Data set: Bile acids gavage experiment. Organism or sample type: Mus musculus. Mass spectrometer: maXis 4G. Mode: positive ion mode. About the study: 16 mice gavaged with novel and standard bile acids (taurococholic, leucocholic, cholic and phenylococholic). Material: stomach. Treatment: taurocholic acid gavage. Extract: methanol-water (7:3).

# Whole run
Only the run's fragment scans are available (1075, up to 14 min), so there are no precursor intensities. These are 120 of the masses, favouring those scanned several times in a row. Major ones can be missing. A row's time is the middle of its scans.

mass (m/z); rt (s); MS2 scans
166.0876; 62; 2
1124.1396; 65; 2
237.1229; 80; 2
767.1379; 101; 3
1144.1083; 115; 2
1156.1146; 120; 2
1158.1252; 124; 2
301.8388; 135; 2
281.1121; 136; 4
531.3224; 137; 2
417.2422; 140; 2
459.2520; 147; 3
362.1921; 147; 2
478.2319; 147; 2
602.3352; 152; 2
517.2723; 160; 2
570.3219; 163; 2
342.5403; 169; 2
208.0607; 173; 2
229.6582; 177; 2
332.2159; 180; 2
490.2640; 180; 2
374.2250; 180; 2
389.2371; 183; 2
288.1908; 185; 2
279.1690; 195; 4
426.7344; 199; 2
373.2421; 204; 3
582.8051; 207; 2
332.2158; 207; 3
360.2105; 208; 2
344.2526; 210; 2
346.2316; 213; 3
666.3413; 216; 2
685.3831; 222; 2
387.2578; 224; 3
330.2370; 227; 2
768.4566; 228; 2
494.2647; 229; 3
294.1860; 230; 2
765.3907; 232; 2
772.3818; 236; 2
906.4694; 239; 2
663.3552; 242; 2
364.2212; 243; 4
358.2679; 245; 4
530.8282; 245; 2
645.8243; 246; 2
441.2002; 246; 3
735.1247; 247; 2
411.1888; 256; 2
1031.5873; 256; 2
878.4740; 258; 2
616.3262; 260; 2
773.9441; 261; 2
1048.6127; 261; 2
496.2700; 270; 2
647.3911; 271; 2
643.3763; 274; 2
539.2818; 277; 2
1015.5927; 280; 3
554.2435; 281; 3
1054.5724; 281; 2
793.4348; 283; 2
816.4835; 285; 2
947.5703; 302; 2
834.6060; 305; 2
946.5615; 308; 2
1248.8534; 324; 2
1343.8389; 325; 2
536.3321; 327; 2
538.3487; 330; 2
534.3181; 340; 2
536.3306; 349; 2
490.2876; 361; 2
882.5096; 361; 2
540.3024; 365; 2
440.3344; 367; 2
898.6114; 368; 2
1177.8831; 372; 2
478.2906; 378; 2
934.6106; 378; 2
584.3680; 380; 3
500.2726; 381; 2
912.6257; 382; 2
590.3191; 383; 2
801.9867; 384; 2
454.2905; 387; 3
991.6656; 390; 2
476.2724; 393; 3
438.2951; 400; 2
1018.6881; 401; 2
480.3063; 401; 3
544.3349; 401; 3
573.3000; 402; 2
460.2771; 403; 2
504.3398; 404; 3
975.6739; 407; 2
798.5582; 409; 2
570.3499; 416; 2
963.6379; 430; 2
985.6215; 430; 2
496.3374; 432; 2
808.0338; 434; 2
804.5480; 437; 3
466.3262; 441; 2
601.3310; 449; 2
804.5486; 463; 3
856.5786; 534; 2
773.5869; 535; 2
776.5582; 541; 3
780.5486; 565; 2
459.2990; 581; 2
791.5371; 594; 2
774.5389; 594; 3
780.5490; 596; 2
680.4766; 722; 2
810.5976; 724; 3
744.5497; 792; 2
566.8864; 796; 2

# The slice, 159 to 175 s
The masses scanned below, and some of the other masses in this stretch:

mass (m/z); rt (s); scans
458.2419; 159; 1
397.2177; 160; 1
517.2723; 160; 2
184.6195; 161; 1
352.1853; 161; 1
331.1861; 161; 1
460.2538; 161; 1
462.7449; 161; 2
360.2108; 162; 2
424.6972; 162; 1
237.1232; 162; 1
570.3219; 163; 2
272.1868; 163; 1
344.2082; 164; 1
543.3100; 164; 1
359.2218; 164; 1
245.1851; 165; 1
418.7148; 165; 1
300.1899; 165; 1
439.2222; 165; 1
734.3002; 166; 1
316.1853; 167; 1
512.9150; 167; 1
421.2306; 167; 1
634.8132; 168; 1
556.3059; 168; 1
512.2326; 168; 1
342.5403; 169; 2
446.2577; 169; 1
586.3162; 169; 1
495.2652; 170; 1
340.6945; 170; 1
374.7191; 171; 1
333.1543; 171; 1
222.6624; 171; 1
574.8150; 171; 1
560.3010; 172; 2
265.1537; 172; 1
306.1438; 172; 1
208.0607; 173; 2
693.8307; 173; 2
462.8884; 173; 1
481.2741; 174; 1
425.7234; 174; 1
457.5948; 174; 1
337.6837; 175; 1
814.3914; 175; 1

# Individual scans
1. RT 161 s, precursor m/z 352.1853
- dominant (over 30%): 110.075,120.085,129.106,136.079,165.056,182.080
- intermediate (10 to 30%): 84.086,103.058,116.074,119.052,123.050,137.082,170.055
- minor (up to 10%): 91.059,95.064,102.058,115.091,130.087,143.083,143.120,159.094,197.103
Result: Best ion formula, uncertain: C17H26N3O5+. Much of the strong signal is not assigned to this ion.

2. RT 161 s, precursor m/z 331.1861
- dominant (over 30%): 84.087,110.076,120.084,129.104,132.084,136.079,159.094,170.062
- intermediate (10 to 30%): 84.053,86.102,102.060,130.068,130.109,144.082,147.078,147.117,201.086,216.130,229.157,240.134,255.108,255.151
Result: Fragments with one fitting formula: 147.117 C11H15+, 144.082 C10H10N+. Formula: undetermined. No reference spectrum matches.

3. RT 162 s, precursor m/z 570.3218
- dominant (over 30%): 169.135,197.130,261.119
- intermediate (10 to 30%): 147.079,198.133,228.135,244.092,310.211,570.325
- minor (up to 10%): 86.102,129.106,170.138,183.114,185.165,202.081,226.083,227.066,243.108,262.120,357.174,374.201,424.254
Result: Likely formula C25H43N7O8 ([M+H]+, ion C25H44N7O8+).
Fragment ions: 147.079 C8H9N3+•; 185.165 C10H21N2O+; 197.130 C10H17N2O2+; 227.066 C9H11N2O5+; 228.135 C10H18N3O3+; 244.092 C9H14N3O5+; 357.174 C10H25N6O8+; 374.201 C10H28N7O8+ loss of C15H16; 570.325 precursor

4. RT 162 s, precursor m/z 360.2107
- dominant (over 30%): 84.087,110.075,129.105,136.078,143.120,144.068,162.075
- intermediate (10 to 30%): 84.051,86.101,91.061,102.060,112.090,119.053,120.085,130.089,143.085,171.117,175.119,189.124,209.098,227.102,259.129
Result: Fragments with one fitting formula: 171.117 C13H15+. Formula: undetermined. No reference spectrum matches.

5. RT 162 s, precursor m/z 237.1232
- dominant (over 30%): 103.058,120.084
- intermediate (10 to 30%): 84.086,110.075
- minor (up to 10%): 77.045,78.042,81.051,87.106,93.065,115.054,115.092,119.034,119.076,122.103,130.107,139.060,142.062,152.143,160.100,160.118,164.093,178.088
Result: Ion formula C12H17N2O3+; adduct and structure open. A better scan would help confirm this. Much of the strong signal is not assigned to this ion.

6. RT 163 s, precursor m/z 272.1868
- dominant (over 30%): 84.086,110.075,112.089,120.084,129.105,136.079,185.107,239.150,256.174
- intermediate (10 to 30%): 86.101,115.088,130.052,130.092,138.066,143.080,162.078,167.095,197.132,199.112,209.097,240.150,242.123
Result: Formula: undetermined. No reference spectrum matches.

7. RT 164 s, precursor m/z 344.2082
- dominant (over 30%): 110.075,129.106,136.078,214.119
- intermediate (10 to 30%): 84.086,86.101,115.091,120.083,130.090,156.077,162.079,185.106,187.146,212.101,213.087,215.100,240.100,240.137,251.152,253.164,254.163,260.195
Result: Formula: undetermined. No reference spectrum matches.

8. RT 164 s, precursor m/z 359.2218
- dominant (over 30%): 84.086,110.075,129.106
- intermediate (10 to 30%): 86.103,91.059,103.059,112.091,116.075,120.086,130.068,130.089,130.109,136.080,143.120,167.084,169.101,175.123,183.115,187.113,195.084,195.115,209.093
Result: Fragments with one fitting formula: 169.101 C13H13+. Formula: undetermined. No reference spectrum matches.

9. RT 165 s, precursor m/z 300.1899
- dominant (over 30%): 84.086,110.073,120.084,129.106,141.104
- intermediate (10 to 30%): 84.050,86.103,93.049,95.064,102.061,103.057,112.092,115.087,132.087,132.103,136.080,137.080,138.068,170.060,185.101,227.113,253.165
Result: Best ion formula, uncertain: C14H26N3O4+. Another ion of the same compound would help confirm this. Much of the strong signal is not assigned to this ion.

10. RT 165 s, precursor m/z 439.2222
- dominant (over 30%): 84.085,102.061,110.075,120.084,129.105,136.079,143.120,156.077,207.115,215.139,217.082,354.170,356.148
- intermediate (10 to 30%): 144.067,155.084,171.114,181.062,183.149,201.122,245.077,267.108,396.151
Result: Fragments with one fitting formula: 156.077 C6H10N3O2+. Formula: undetermined. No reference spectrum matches.

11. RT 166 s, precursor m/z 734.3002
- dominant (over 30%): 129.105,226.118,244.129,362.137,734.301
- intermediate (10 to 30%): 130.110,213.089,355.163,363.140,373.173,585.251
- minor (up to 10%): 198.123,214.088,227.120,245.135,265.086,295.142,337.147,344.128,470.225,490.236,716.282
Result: Likely formula C29H47N7O13S ([M+H]+, ion C29H48N7O13S+).
Fragment ions: 198.123 C9H16N3O2+; 213.089 C10H9N6+; 226.118 C10H16N3O3+; 244.129 C10H18N3O4+; 734.301 precursor

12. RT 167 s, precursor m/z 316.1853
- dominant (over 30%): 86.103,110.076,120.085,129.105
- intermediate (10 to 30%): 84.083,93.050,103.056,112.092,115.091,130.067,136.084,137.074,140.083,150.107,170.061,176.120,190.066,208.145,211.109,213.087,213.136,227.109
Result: Best ion formula, uncertain: C14H26N3O5+. A better scan would help confirm this. Much of the strong signal is not assigned to this ion.

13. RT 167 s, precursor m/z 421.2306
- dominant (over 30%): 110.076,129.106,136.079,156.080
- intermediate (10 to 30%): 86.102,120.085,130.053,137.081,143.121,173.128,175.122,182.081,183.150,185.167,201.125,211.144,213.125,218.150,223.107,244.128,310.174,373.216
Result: Formula: undetermined. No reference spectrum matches.

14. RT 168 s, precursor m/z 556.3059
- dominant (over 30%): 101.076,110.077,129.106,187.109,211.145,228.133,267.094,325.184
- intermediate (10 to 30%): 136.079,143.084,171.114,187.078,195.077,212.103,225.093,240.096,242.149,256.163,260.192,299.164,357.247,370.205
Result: Likely formula C24H41N7O8 ([M+H]+, ion C24H42N7O8+). A better scan would help confirm this.
Ranked candidates for C24H41N7O8 [M+H]+: CCC(C)C(NC(=O)C(N)CC(N)=O)C(=O)NC(C(=O)N1CCCC1C(=O)NC(CC(N)=O)C(=O)O)C(C)C (in silico) 0.11; CC(C)CC(NC(=O)C(N)CC(N)=O)C(=O)NC(C(=O)N1CCCC1C(=O)NC(CC(N)=O)C(=O)O)C(C)C (in silico) 0.04; CC(NC(=O)CN)C(=O)NC(C(=O)NC(C(=O)N1CCCC1C(=O)NC(CC(N)=O)C(=O)O)C(C)C)C(C)C 0.03; none of these 0.82
Fragment ions: 195.077 C9H11N2O3+; 211.145 C11H19N2O2+; 212.103 C9H14N3O3+; 228.133 C8H16N6O2+•; 256.163 C7H22N5O5+; 267.094 C7H15N4O7+; 299.164 C19H23O3+; 325.184 C10H25N6O6+; 357.247 C12H33N6O6+ loss of C12H9NO2; 370.205 C11H28N7O7+ loss of C13H14O

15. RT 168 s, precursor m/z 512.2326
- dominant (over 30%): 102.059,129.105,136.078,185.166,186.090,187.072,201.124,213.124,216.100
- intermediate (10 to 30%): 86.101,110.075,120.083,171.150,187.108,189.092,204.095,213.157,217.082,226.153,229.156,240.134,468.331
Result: Fragments with one fitting formula: 171.150 C9H19N2O+. Formula: undetermined. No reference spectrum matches.

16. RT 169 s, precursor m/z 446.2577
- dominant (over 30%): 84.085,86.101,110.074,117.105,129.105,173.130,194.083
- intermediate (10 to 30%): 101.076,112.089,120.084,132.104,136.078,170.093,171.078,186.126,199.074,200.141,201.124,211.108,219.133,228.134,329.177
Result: Formula: undetermined. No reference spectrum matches.

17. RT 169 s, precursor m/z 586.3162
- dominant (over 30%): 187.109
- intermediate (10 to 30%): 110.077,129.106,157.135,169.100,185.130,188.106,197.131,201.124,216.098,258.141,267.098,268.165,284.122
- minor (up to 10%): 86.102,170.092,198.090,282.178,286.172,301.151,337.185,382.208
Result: Likely formula C25H43N7O9 ([M+H]+, ion C25H44N7O9+).
Fragment ions: 170.092 C7H12N3O2+; 187.109 C8H15N2O3+; 188.106 C10H12N4+•; 201.124 C9H17N2O3+; 216.098 C8H14N3O4+; 258.141 C6H20N5O6+; 268.165 C13H22N3O3+; 282.178 C9H24N5O5+; 286.172 C8H24N5O6+; 301.151 C12H21N4O5+

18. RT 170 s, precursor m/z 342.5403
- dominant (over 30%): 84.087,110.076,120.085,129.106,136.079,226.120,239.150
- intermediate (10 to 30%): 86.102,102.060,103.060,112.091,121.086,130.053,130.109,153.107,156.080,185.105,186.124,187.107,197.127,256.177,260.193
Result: Formula: undetermined. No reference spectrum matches.

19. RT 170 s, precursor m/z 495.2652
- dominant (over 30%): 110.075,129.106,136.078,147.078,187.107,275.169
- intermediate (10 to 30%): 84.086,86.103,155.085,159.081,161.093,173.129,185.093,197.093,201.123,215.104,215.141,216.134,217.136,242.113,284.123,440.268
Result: Formula: undetermined. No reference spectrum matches.

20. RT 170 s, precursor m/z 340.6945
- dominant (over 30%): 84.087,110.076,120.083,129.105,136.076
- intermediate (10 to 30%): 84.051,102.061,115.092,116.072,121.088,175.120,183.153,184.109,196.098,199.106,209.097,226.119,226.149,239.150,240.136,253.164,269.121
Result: Fragments with one fitting formula: 136.076 C8H10NO+. Often a marker: 136.076 (tyrosine immonium); isomers are possible. Formula: undetermined. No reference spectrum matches.

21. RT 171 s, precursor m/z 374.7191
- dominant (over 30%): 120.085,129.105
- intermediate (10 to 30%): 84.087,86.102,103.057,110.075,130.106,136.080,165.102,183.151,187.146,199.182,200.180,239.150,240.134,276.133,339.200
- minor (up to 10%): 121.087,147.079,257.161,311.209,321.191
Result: Fragments with one fitting formula: 165.102 C9H13N2O+. Formula: undetermined. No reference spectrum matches.

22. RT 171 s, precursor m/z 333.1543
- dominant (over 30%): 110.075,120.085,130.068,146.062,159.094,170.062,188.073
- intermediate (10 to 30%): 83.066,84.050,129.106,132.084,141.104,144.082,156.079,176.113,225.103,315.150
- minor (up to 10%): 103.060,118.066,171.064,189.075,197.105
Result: Best ion formula, uncertain: C16H21N4O4+. A better scan would help confirm this. Much of the strong signal is not assigned to this ion.

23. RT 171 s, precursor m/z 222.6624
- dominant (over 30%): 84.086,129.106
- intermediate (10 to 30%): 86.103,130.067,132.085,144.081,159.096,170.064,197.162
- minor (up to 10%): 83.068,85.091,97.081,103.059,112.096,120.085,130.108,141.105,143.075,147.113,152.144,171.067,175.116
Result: Formula: undetermined. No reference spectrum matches.

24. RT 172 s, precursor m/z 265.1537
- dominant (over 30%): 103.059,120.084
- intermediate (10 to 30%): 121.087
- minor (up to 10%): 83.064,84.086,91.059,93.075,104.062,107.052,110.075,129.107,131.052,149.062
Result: Ion formula C14H21N2O3+; adduct and structure open. A better scan would help confirm this. Much of the strong signal is not assigned to this ion.

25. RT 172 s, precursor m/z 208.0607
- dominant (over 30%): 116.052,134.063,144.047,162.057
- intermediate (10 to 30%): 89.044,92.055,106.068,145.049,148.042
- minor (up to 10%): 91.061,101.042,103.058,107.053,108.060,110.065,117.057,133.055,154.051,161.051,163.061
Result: Best ion formula, uncertain: C10H10NO4+. Another ion of the same compound would help confirm this. Much of the strong signal is not assigned to this ion.

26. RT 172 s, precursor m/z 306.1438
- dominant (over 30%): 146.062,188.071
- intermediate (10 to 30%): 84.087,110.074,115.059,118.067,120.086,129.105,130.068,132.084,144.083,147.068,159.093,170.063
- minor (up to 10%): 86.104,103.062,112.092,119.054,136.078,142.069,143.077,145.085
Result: Best ion formula, uncertain: C15H20N3O4+. A better scan would help confirm this. Much of the strong signal is not assigned to this ion.

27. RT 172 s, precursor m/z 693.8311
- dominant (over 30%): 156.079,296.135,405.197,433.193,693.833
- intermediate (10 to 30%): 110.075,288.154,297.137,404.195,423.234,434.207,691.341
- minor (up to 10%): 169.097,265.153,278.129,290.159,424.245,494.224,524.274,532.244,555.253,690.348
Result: Fragments with one fitting formula: 169.097 C8H13N2O2+. Formula: undetermined. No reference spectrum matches.

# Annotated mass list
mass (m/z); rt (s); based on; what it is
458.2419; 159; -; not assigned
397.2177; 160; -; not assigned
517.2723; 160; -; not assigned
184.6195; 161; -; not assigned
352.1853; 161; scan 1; tentatively C17H26N3O5+ (the spectrum may be mixed)
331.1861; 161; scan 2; not assigned
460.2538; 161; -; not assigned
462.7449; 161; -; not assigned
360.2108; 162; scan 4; not assigned
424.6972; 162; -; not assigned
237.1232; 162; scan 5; probably C12H17N2O3+ (the spectrum may be mixed)
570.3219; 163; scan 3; probably C25H43N7O8 [M+H]+
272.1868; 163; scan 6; not assigned
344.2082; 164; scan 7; not assigned
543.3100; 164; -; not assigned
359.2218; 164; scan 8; not assigned
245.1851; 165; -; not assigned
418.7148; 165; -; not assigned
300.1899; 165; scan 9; tentatively C14H26N3O4+ (the spectrum may be mixed)
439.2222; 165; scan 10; not assigned
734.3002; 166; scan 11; probably C29H47N7O13S [M+H]+
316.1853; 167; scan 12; tentatively C14H26N3O5+ (the spectrum may be mixed)
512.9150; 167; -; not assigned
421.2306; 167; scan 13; not assigned
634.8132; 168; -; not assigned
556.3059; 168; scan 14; probably C24H41N7O8 [M+H]+
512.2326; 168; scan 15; not assigned
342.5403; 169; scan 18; not assigned
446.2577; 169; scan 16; not assigned
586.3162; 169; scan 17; probably C25H43N7O9 [M+H]+
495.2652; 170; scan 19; not assigned
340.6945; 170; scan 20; not assigned
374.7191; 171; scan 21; not assigned
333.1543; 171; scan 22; tentatively C16H21N4O4+ (the spectrum may be mixed)
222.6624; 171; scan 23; not assigned
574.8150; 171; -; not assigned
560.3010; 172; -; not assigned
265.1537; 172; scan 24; probably C14H21N2O3+ (the spectrum may be mixed)
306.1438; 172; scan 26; tentatively C15H20N3O4+ (the spectrum may be mixed)
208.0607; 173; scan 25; tentatively C10H10NO4+ (the spectrum may be mixed)
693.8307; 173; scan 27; not assigned
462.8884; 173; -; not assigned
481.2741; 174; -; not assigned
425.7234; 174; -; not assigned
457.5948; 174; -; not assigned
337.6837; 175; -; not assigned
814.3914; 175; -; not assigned